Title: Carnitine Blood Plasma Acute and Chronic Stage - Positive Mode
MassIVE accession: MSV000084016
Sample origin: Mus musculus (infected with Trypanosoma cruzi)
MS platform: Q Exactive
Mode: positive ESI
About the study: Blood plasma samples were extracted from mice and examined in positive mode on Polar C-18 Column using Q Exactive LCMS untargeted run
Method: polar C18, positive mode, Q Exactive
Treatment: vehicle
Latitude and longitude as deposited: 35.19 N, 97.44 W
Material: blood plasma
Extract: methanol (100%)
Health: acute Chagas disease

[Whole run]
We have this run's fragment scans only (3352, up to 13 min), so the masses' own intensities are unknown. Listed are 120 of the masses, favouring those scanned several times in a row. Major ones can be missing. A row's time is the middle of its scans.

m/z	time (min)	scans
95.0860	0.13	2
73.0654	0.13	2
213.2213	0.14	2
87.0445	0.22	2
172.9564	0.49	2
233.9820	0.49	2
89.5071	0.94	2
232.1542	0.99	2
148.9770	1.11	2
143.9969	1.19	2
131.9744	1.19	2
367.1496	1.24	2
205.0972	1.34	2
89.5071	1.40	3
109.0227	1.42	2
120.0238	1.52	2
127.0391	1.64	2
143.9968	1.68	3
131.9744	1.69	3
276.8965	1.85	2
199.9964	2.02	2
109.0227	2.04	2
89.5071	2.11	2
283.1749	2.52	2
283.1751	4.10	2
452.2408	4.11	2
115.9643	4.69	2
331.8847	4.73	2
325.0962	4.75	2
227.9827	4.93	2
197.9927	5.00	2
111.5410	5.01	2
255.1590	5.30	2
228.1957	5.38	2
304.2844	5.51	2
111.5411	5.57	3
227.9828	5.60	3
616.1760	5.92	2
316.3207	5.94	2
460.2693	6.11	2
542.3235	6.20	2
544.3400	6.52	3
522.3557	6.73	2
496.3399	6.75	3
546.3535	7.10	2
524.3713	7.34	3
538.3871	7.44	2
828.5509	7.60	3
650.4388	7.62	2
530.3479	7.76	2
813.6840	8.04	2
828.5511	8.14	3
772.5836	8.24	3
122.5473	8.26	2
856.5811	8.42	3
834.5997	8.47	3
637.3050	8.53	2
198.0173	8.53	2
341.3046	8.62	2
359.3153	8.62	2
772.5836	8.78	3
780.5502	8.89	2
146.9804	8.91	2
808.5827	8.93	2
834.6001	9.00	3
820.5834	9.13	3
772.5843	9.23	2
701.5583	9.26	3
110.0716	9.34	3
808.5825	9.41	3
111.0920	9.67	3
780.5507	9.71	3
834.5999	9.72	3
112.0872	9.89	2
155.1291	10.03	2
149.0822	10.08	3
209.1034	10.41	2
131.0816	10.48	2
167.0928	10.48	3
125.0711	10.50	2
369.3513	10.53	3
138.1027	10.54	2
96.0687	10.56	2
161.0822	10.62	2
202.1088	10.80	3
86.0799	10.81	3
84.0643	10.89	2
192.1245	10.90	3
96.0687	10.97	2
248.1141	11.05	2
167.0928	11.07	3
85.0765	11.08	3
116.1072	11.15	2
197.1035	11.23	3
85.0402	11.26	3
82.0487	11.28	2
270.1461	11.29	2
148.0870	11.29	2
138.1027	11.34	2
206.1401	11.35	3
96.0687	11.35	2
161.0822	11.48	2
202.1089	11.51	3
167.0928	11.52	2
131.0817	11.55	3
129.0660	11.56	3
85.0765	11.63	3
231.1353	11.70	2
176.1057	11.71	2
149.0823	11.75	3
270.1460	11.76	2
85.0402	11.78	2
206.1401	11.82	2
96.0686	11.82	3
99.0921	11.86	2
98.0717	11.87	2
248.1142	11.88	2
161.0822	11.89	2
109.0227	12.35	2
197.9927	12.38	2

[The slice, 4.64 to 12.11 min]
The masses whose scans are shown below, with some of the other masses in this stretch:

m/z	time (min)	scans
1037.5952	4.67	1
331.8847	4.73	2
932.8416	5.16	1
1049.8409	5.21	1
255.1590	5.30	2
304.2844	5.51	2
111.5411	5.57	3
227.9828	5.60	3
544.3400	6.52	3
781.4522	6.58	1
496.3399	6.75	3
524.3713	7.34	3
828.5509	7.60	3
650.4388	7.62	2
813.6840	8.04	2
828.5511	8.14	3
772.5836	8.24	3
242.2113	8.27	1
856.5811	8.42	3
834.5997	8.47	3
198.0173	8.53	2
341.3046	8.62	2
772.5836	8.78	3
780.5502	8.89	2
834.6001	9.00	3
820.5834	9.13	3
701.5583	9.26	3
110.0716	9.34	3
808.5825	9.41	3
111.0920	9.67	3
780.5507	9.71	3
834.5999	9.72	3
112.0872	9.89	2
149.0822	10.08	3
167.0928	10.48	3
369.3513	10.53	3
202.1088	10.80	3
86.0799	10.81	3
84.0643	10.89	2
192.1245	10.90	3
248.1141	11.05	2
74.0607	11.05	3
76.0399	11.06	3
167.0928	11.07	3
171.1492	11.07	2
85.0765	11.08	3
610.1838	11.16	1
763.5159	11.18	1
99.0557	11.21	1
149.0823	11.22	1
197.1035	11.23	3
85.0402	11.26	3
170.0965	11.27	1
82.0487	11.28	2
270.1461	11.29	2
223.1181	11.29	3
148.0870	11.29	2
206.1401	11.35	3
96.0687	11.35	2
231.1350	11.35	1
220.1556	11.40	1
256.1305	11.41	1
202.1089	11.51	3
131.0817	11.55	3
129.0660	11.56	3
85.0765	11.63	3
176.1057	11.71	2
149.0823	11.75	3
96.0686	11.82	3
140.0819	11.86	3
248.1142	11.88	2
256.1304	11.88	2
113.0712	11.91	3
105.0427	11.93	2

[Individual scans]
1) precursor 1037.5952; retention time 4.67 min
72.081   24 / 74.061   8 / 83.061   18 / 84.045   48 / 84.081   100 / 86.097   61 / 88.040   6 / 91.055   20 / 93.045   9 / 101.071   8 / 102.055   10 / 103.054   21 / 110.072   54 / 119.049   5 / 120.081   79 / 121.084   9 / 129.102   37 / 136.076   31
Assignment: By mass alone: 120.081 C8H10N+, 110.072 C5H8N3+, 103.054 C8H7+, 102.055 C4H8NO2+, 101.071 C4H9N2O+, 93.045 C5H5N2+, 91.055 C7H7+, 88.040 C3H6NO2+, 86.097 C5H12N+, 84.081 C5H10N+, 84.045 C4H6NO+, 83.061 C4H7N2+, 74.061 C3H8NO+, 72.081 C4H10N+. Commonly read as 120.081 (phenylalanine immonium), 110.072 (histidine immonium), 91.055 (benzyl or tropylium), though other structures fit. Formula: undetermined. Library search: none.

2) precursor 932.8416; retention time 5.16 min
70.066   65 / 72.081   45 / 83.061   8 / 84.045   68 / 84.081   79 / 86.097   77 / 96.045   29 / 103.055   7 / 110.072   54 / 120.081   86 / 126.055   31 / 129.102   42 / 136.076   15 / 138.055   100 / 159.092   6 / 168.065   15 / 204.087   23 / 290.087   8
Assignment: By mass alone: 159.092 C10H11N2+, 136.076 C8H10NO+, 120.081 C8H10N+, 110.072 C5H8N3+, 103.055 C8H7+, 96.045 C5H6NO+, 86.097 C5H12N+, 84.081 C5H10N+, 84.045 C4H6NO+, 83.061 C4H7N2+, 72.081 C4H10N+, 70.066 C4H8N+. Commonly read as 136.076 (tyrosine immonium), 120.081 (phenylalanine immonium), 110.072 (histidine immonium), though other structures fit. Formula: undetermined. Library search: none.

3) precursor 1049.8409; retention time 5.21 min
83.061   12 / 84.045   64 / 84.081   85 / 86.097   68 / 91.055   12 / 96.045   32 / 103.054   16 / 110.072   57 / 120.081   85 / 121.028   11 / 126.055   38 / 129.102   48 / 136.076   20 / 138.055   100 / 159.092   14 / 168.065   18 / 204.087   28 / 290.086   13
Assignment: By mass alone: 159.092 C10H11N2+, 120.081 C8H10N+, 110.072 C5H8N3+, 103.054 C8H7+, 96.045 C5H6NO+, 91.055 C7H7+, 86.097 C5H12N+, 84.081 C5H10N+, 84.045 C4H6NO+, 83.061 C4H7N2+. Commonly read as 120.081 (phenylalanine immonium), 110.072 (histidine immonium), 86.097 (leucine or isoleucine immonium), though other structures fit. Formula: undetermined. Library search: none.

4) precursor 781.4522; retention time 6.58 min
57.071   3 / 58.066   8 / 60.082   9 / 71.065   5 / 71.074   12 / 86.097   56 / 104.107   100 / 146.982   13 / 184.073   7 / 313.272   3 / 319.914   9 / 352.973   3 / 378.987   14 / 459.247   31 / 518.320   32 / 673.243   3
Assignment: By mass alone: 104.107 C5H14NO+, 86.097 C5H12N+, 60.082 C3H10N+, 58.066 C3H8N+. Commonly read as 104.107 (choline), though other structures fit. Formula: undetermined. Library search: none.

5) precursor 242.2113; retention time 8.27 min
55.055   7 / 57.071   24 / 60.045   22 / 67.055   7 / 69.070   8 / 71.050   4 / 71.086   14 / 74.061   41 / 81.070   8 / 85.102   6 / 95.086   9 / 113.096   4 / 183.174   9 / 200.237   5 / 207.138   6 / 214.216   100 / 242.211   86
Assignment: Composition C14H28NO2+; not identified further. (p = 0.97).
Assigned peaks:
55.055 C4H7+ (loss of C10H21NO2)
57.071 C4H9+ (loss of C10H19NO2)
60.045 C2H6NO+ (loss of C12H22O)
67.055 C5H7+ (loss of C9H21NO2)
69.070 C5H9+ (loss of C9H19NO2)
71.050 C4H7O+ (loss of C10H21NO)
71.086 C5H11+ (loss of C9H17NO2)
74.061 C3H8NO+ (loss of C11H20O)
81.070 C6H9+ (loss of C8H19NO2)
85.102 C6H13+ (loss of C8H15NO2)
95.086 C7H11+ (loss of C7H17NO2)
183.174 C12H23O+ (loss of C2H5NO)
242.211 C14H28NO2+ (precursor)

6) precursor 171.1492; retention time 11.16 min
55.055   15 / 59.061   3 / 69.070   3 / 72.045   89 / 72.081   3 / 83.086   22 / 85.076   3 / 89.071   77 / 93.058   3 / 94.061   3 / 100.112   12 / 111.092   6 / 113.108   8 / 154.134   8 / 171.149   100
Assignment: Likely formula C9H18N2O ([M+H]+, ion C9H19N2O+). (p = 0.88).
Assigned peaks:
55.055 C4H7+ (loss of C5H12N2O)
72.045 C3H6NO+ (loss of C6H13N)
83.086 C6H11+ (loss of C3H8N2O)
89.071 C3H9N2O+ (loss of C6H10)
100.112 C6H14N+ (loss of C3H5NO)
111.092 C6H11N2+ (loss of C3H8O)
113.108 C6H13N2+ (loss of C3H6O)
171.149 C9H19N2O+ (precursor)
Structure candidates for C9H18N2O [M+H]+, most likely first:
3-Cyclohexyl-1,1-dimethylurea, CN(C)C(=O)NC1CCCCC1: 27%
none of these: 73%

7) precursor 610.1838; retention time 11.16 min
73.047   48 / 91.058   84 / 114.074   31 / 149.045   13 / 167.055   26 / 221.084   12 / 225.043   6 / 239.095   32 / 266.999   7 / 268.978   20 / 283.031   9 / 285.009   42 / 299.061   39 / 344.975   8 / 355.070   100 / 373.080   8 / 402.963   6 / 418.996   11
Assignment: Reads as siloxane background ion. (p = 0.95)

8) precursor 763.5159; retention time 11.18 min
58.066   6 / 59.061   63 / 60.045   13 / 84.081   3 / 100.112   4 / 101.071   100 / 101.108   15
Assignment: By mass alone: 101.108 C5H13N2+, 101.071 C4H9N2O+, 60.045 C2H6NO+, 59.061 C2H7N2+, 58.066 C3H8N+. Formula: undetermined. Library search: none.

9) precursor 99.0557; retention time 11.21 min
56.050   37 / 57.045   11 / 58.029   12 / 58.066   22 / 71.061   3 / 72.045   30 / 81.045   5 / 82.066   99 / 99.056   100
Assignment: Likely formula C4H6N2O ([M+H]+, ion C4H7N2O+).

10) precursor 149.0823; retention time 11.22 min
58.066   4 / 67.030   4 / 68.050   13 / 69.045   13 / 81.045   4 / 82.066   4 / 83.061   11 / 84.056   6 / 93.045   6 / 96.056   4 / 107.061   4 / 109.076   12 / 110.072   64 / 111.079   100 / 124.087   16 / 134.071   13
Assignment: Best ion formula, uncertain: C7H9N4+.

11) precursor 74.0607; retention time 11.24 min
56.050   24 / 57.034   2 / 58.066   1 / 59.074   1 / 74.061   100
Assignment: Composition C3H8NO+; not identified further. (p = 0.92).
Assigned peaks:
56.050 C3H6N+ (loss of H2O)
57.034 C3H5O+ (loss of NH3)
74.061 C3H8NO+ (precursor)
Structure candidates for C3H7NO [M+H]+, most likely first:
N-Methylacetamide, CNC(C)=O: 17%
Acetone oxime, CC(C)=NO: 7%
3-methylaziridin-2-ol, CC1NC1O: 4%
Oxazolidine, C1COCN1: 3%
none of these: 69%

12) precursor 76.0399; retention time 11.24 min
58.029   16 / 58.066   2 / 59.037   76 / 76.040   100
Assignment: Best ion formula, uncertain: C2H6NO2+. (p = 0.67).
Assigned peaks:
58.029 C2H4NO+ (loss of H2O)
76.040 C2H6NO2+ (precursor)
Structure candidates for C2H5NO2 [M+H]+, most likely first:
N,N-dihydroxyethenamine, C=CN(O)O: 11%
Glycine, NCC(=O)O: 8%
Nitroethane, CC[N+](=O)[O-]: 6%
2-hydroxyacetamide, NC(=O)CO: 5%
Acetohydroxamic acid, CC(=O)NO: 4%
none of these: 66%

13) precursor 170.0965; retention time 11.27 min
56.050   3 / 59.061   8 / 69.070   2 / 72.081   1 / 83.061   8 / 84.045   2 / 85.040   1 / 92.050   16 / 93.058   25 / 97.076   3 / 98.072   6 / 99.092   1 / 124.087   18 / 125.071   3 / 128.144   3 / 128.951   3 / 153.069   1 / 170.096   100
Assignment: Composition C12H12N+; not identified further.

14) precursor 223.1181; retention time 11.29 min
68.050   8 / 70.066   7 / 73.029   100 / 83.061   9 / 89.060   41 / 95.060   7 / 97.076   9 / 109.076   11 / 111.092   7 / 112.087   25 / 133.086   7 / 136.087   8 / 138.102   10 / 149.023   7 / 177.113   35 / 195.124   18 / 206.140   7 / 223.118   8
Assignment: [M+H]+ of C9H18O6, probably 2-[2-[2-(2-hydroxyethoxy)ethoxy]ethoxy]ethyl formate, O=COCCOCCOCCOCCO. (p = 0.75).
Assigned peaks:
73.029 C3H5O2+ (loss of C6H14O4)
89.060 C4H9O2+ (loss of C5H10O4)
133.086 C6H13O3+ (loss of C3H6O3)
177.113 C8H17O4+ (loss of CH2O2)
195.124 C8H19O5+ (loss of CO)
223.118 C9H19O6+ (precursor)
Structure candidates for C9H18O6 [M+H]+, most likely first:
2-[2-[2-(2-hydroxyethoxy)ethoxy]ethoxy]ethyl formate, O=COCCOCCOCCOCCO: 75%
none of these: 25%

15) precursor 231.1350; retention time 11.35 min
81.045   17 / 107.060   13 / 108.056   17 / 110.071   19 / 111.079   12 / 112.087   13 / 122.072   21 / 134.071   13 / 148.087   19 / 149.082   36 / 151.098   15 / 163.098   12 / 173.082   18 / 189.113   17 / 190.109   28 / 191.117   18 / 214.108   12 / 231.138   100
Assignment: Losses from the precursor: NH3 to 214.108. Ranked ion formulas (unconfirmed): C11H15N6+ 0.67. Under C11H15N6+: assigned ions: 190.109 C9H12N5+, 189.113 C10H13N4+, 173.082 C9H9N4+, 163.098 C8H11N4+, 151.098 C7H11N4+, 149.082 C7H9N4+, 148.087 C8H10N3+, 134.071 C7H8N3+, 122.072 C6H8N3+, 112.087 C5H10N3+, 110.071 C5H8N3+, 108.056 C5H6N3+, 107.060 C6H7N2+, 81.045 C4H5N2+. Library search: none.

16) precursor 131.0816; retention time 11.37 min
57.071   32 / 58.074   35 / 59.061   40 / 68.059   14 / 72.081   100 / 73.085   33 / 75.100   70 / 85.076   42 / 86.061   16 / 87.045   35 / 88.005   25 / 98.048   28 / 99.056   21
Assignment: Likely formula C5H10N2O2 ([M+H]+, ion C5H11N2O2+). (p = 0.78).
Assigned peaks:
57.071 C4H9+ (loss of CH2N2O2)
59.061 C2H7N2+ (loss of C3H4O2)
72.081 C4H10N+ (loss of CHNO2)
85.076 C4H9N2+ (loss of CH2O2)
86.061 C4H8NO+ (loss of CH3NO)
87.045 C4H7O2+ (loss of CH4N2)
99.056 C4H7N2O+ (loss of CH4O)

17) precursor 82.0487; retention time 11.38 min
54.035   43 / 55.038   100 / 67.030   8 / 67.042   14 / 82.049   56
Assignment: Losses from the precursor: HCN to 55.038. Formula: undetermined. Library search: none.

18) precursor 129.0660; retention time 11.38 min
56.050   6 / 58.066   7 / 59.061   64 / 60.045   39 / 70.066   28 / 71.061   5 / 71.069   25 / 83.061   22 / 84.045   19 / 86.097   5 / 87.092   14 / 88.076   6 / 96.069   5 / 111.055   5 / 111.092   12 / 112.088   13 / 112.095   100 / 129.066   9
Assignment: Composition C5H9N2O2+; not identified further. (p = 0.99).
Assigned peaks:
56.050 C3H6N+ (loss of C2H3NO2)
58.066 C3H8N+ (loss of C2HNO2)
59.061 C2H7N2+ (loss of C3H2O2)
60.045 C2H6NO+ (loss of C3H3NO)
70.066 C4H8N+ (loss of CHNO2)
71.061 C3H7N2+ (loss of C2H2O2)
83.061 C4H7N2+ (loss of CH2O2)
84.045 C4H6NO+ (loss of CH3NO)
111.055 C5H7N2O+ (loss of H2O)
129.066 C5H9N2O2+ (precursor)

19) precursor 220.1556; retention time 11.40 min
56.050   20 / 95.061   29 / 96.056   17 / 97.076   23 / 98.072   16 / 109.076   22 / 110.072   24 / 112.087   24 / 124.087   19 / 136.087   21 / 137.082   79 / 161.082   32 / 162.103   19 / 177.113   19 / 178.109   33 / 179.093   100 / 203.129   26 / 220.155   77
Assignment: Best ion formula, uncertain: C11H18N5+. (p = 0.52).
Assigned peaks:
56.050 C3H6N+ (loss of C8H12N4)
95.061 C5H7N2+ (loss of C6H11N3)
96.056 C4H6N3+ (loss of C7H12N2)
97.076 C5H9N2+ (loss of C6H9N3)
98.072 C4H8N3+ (loss of C7H10N2)
109.076 C6H9N2+ (loss of C5H9N3)
110.072 C5H8N3+ (loss of C6H10N2)
112.087 C5H10N3+ (loss of C6H8N2)
124.087 C6H10N3+ (loss of C5H8N2)
136.087 C7H10N3+ (loss of C4H8N2)
137.082 C6H9N4+ (loss of C5H9N)
161.082 C8H9N4+ (loss of C3H9N)
162.103 C9H12N3+ (loss of C2H6N2)
178.109 C8H12N5+ (loss of C3H6)
203.129 C11H15N4+ (loss of NH3)
220.155 C11H18N5+ (precursor)

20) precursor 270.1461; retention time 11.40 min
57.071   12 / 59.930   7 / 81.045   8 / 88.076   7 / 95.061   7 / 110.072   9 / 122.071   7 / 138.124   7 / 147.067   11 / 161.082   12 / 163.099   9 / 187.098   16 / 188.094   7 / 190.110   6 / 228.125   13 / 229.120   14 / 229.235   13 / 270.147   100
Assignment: Best ion formula, uncertain: C13H16N7+. A better scan would help confirm this. (p = 0.70).
Assigned peaks:
57.071 C4H9+
81.045 C4H5N2+ (loss of C9H11N5)
95.061 C5H7N2+ (loss of C8H9N5)
110.072 C5H8N3+ (loss of C8H8N4)
122.071 C6H8N3+ (loss of C7H8N4)
147.067 C7H7N4+ (loss of C6H9N3)
161.082 C8H9N4+ (loss of C5H7N3)
163.099 C8H11N4+ (loss of C5H5N3)
187.098 C10H11N4+ (loss of C3H5N3)
188.094 C9H10N5+ (loss of C4H6N2)
228.125 C12H14N5+ (loss of CH2N2)
229.120 C11H13N6+ (loss of C2H3N)
270.147 C13H16N7+ (precursor)

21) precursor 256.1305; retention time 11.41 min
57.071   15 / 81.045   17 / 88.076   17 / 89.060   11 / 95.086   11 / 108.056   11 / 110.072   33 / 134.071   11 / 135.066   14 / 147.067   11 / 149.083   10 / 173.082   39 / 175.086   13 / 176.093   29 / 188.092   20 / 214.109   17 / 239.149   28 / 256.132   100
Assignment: Likely formula C12H13N7 ([M+H]+, ion C12H14N7+). A better scan would help confirm this. (p = 0.73).
Assigned peaks:
57.071 C4H9+ (loss of C8H5N7)
81.045 C4H5N2+ (loss of C8H9N5)
95.086 C7H11+ (loss of C5H3N7)
108.056 C5H6N3+ (loss of C7H8N4)
110.072 C5H8N3+ (loss of C7H6N4)
134.071 C7H8N3+ (loss of C5H6N4)
135.066 C6H7N4+ (loss of C6H7N3)
147.067 C7H7N4+ (loss of C5H7N3)
149.083 C7H9N4+ (loss of C5H5N3)
173.082 C9H9N4+ (loss of C3H5N3)
175.086 C8H9N5+•
176.093 C8H10N5+ (loss of C4H4N2)
214.109 C11H12N5+ (loss of CH2N2)
256.132 C12H14N7+ (precursor)
Structure candidates for C12H13N7 [M+H]+, most likely first:
Nc1cn2ccnc2c(N2CCn3ccnc3C2)n1: 14%
none of these: 86%

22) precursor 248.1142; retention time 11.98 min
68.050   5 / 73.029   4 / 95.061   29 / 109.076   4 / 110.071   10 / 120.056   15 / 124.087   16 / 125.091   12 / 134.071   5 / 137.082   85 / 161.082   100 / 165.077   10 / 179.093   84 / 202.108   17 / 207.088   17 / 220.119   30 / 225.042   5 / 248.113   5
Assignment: Best ion formula, uncertain: C11H14N5O2+. (p = 0.61).
Assigned peaks:
68.050 C4H6N+ (loss of C7H8N4O2)
95.061 C5H7N2+ (loss of C6H7N3O2)
109.076 C6H9N2+ (loss of C5H5N3O2)
110.071 C5H8N3+ (loss of C6H6N2O2)
120.056 C6H6N3+ (loss of C5H8N2O2)
124.087 C6H10N3+ (loss of C5H4N2O2)
134.071 C7H8N3+ (loss of C4H6N2O2)
137.082 C6H9N4+ (loss of C5H5NO2)
161.082 C8H9N4+ (loss of C3H5NO2)
179.093 C8H11N4O+ (loss of C3H3NO)
202.108 C10H12N5+ (loss of CH2O2)
207.088 C9H11N4O2+ (loss of C2H3N)
220.119 C10H14N5O+ (loss of CO)
248.113 C11H14N5O2+ (precursor)

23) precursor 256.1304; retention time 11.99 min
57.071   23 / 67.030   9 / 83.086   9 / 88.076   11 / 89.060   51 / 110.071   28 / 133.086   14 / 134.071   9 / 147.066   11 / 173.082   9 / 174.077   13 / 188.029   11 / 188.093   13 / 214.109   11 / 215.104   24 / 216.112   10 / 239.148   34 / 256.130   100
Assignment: Best ion formula, uncertain: C12H14N7+. A better scan would help confirm this. (p = 0.76).
Assigned peaks:
57.071 C4H9+ (loss of C8H5N7)
67.030 C3H3N2+ (loss of C9H11N5)
83.086 C6H11+ (loss of C6H3N7)
110.071 C5H8N3+ (loss of C7H6N4)
134.071 C7H8N3+ (loss of C5H6N4)
173.082 C9H9N4+ (loss of C3H5N3)
174.077 C8H8N5+ (loss of C4H6N2)
188.093 C9H10N5+ (loss of C3H4N2)
214.109 C11H12N5+ (loss of CH2N2)
215.104 C10H11N6+ (loss of C2H3N)
216.112 C10H12N6+•
256.130 C12H14N7+ (precursor)

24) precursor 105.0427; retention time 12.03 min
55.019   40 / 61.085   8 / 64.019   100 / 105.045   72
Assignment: Composition C6H5N2+; not identified further. (p = 0.91).
Assigned peaks:
64.019 C4H2N+ (loss of C2H3N)
105.045 C6H5N2+ (precursor)

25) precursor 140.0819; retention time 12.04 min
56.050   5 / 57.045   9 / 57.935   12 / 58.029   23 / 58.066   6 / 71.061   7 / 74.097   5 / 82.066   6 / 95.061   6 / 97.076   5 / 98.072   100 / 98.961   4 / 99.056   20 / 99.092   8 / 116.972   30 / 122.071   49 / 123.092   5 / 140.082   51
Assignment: Likely formula C6H9N3O ([M+H]+, ion C6H10N3O+). (p = 0.85).
Assigned peaks:
56.050 C3H6N+ (loss of C3H4N2O)
57.045 C2H5N2+ (loss of C4H5NO)
58.029 C2H4NO+ (loss of C4H6N2)
58.066 C3H8N+ (loss of C3H2N2O)
71.061 C3H7N2+ (loss of C3H3NO)
82.066 C5H8N+ (loss of CH2N2O)
95.061 C5H7N2+ (loss of CH3NO)
97.076 C5H9N2+ (loss of HNCO)
98.072 C4H8N3+ (loss of C2H2O)
99.056 C4H7N2O+ (loss of C2H3N)
122.071 C6H8N3+ (loss of H2O)
140.082 C6H10N3O+ (precursor)

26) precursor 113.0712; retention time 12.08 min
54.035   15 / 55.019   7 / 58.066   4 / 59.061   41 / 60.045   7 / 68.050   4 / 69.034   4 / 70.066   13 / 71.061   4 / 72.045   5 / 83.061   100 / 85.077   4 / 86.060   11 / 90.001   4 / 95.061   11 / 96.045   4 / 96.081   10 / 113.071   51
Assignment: Composition C5H9N2O+; not identified further. (p = 0.93).
Assigned peaks:
54.035 C3H4N+ (loss of C2H5NO)
55.019 C3H3O+ (loss of C2H6N2)
59.061 C2H7N2+ (loss of C3H2O)
60.045 C2H6NO+ (loss of C3H3N)
69.034 C4H5O+ (loss of CH4N2)
70.066 C4H8N+ (loss of HNCO)
72.045 C3H6NO+ (loss of C2H3N)
83.061 C4H7N2+ (loss of CH2O)
86.060 C4H8NO+ (loss of HCN)
95.061 C5H7N2+ (loss of H2O)
96.045 C5H6NO+ (loss of NH3)
113.071 C5H9N2O+ (precursor)

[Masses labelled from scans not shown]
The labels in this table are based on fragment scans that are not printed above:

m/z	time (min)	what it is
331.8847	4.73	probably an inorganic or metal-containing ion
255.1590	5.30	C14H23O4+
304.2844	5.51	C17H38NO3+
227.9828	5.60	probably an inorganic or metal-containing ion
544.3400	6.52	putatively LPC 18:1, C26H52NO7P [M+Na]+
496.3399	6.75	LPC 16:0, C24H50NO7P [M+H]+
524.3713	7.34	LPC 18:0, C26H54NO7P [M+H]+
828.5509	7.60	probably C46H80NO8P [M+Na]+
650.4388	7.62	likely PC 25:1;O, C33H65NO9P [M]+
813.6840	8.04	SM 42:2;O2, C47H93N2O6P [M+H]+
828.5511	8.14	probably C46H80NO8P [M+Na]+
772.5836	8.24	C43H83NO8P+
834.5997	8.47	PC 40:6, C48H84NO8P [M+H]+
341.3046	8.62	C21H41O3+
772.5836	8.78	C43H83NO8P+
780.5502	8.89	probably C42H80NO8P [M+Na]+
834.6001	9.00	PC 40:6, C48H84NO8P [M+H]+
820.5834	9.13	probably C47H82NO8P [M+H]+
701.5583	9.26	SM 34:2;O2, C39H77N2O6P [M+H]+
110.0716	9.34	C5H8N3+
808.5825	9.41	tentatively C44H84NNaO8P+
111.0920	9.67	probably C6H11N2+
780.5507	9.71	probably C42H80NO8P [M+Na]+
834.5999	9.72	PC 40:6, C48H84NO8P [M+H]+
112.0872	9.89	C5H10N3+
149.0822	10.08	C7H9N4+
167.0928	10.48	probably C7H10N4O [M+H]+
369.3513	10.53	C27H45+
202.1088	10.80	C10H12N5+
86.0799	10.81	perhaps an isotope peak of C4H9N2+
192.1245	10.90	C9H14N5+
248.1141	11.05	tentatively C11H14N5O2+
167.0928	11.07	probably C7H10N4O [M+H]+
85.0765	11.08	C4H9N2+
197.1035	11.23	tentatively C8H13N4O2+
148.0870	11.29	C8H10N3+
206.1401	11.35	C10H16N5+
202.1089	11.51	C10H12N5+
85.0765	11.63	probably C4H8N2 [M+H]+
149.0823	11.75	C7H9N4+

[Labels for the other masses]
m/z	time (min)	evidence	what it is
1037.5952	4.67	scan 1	unknown
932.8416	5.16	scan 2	unknown
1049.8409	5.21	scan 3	unknown
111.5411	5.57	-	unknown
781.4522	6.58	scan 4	unknown
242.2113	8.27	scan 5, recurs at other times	C14H28NO2+ (perhaps background, or a peak's tail)
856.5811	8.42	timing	probably [M+Na]+ of the molecule that gives 834.5997 (PC 40:6)
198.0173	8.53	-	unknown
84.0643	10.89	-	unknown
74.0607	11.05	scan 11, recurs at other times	C3H8NO+ (perhaps background, or a peak's tail)
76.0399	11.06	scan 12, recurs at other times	tentatively C2H6NO2+ (perhaps background, or a peak's tail)
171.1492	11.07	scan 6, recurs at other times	probably C9H18N2O [M+H]+ (perhaps background, or a peak's tail)
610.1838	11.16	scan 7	probably a siloxane background ion
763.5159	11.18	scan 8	unknown
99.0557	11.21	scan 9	probably C4H6N2O [M+H]+
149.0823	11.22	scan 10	tentatively C7H9N4+
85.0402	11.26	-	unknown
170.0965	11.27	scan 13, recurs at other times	probably C12H12N+ (perhaps background, or a peak's tail)
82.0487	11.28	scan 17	unknown
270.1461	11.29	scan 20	tentatively C13H16N7+
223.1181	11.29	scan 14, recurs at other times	likely 2-[2-[2-(2-hydroxyethoxy)ethoxy]ethoxy]ethyl formate, C9H18O6 [M+H]+, usually a lab contaminant (perhaps background, or a peak's tail)
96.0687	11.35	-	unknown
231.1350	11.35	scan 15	unknown
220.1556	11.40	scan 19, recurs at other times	tentatively C11H18N5+ (perhaps background, or a peak's tail)
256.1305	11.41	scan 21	probably C12H13N7 [M+H]+
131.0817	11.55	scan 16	probably C5H10N2O2 [M+H]+
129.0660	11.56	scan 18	C5H9N2O2+
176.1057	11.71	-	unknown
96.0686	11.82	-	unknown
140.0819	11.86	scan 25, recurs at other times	probably C6H9N3O [M+H]+ (perhaps background, or a peak's tail)
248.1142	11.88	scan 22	tentatively C11H14N5O2+
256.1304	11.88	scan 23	tentatively C12H14N7+
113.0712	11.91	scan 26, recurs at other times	C5H9N2O+ (perhaps background, or a peak's tail)
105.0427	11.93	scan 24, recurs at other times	C6H5N2+ (perhaps background, or a peak's tail)

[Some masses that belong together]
- At 8.47 min, 2 masses probably come from one molecule, PC 40:6 (C48H84NO8P): 834.5997 [M+H]+ and 856.5811 [M+Na]+.